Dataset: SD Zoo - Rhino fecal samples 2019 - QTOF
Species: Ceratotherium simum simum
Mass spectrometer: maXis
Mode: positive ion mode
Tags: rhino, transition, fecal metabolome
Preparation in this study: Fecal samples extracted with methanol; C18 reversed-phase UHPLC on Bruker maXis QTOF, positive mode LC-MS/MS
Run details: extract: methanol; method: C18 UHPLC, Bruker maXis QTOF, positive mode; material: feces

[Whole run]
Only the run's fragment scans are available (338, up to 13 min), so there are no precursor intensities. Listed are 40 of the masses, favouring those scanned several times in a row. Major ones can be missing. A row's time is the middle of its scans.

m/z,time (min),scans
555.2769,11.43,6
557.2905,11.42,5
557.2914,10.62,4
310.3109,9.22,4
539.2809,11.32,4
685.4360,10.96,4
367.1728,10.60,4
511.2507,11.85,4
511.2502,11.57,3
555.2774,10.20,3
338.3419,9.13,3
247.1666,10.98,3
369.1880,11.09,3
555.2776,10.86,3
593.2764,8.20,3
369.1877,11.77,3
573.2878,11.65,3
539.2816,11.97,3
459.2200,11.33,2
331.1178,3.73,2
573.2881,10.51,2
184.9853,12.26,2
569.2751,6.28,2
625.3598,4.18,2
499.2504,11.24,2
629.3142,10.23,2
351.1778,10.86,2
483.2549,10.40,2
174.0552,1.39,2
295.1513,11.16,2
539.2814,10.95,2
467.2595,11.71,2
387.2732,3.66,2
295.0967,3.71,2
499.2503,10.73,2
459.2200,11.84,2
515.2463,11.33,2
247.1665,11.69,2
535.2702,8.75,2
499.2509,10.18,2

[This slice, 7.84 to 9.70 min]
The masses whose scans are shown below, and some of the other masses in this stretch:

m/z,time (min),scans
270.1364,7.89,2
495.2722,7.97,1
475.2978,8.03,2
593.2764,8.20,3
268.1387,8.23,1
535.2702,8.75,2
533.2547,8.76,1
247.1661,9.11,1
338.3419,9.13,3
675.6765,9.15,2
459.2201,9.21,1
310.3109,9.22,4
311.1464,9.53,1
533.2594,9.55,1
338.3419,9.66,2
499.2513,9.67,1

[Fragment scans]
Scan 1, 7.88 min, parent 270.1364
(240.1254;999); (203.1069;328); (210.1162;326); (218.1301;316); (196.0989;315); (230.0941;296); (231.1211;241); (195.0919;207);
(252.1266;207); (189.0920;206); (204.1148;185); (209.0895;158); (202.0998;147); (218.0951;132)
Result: Neutral losses: H2O to 252.1266, CH2O to 240.1254, C2H4O2 to 210.1162. Formula candidates: C13H21ClN3O+ 0.41.

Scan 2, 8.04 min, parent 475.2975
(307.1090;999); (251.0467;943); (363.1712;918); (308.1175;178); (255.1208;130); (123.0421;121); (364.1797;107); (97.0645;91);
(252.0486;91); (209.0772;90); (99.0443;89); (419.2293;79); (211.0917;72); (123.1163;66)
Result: Assigned ions: 363.1712 C20H28O4P+, 307.1090 C16H20O4P+, 251.0467 C12H12O4P+. Ion C28H44O4P+, likely [M+H]+ of C28H43O4P; structure open. Confidence 0.87.

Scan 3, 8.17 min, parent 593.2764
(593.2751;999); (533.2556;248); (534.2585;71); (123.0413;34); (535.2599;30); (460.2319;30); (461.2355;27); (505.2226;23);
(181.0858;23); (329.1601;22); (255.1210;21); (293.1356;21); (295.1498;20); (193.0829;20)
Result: Neutral losses: C2H4O2 to 533.2556, C5H8O4 to 461.2355. Best ion formula, uncertain: C32H42NaO9+. This scan alone may not settle the call. Confidence 0.72.

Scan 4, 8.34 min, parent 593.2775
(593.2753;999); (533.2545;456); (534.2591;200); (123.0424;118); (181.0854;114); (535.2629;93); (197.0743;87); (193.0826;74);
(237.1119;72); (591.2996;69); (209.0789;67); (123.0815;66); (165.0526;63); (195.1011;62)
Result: Neutral losses: C2H4O2 to 533.2545. Small ions: 123.0815 C8H11O+.

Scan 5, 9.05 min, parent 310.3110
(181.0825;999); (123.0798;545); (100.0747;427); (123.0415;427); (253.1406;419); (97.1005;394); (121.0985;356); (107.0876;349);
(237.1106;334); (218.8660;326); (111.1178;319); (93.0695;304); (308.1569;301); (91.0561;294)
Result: Assigned ions: 123.0798 C8H11O+, 100.0747 C5H10NO+, 97.1005 C7H13+. Best ion formula, uncertain: C20H40NO+. Some main peaks are unassigned, so the spectrum may be mixed.

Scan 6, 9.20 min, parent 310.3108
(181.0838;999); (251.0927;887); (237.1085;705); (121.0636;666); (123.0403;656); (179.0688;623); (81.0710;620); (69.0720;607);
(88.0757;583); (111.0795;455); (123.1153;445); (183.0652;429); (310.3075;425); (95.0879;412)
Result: Best ion formula, uncertain: C20H40NO+. This scan alone may not settle the call. Some main peaks are unassigned, so the spectrum may be mixed.

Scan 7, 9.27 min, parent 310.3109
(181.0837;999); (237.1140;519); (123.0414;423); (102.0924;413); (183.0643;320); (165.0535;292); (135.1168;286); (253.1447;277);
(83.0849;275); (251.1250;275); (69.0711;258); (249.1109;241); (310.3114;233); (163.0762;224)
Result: Best ion formula, uncertain: C20H40NO+. This scan alone may not settle the call. Some main peaks are unassigned, so the spectrum may be mixed.

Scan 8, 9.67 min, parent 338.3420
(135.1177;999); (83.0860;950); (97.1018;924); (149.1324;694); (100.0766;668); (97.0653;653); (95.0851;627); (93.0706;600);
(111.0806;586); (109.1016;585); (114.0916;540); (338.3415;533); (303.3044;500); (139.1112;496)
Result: Neutral losses: H2O + NH3 to 303.3044. Assigned ions: 149.1324 C11H17+, 135.1177 C10H15+, 100.0766 C5H10NO+, 97.1018 C7H13+, 97.0653 C6H9O+, 83.0860 C6H11+. Ion C22H44NO+, likely [M+H]+ of C22H43NO; structure open. Confidence 0.95.

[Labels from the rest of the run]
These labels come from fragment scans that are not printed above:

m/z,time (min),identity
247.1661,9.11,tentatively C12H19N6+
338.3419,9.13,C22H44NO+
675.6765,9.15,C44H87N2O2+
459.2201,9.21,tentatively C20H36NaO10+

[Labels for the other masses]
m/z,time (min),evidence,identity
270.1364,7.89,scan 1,not assigned
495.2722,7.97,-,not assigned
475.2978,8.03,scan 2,probably C28H43O4P [M+H]+
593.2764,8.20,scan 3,tentatively C32H42NaO9+
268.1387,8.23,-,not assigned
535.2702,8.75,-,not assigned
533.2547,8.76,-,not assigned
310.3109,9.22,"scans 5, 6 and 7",tentatively C20H40NO+ (the spectrum may be mixed)
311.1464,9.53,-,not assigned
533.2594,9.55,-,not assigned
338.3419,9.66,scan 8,probably C22H43NO [M+H]+
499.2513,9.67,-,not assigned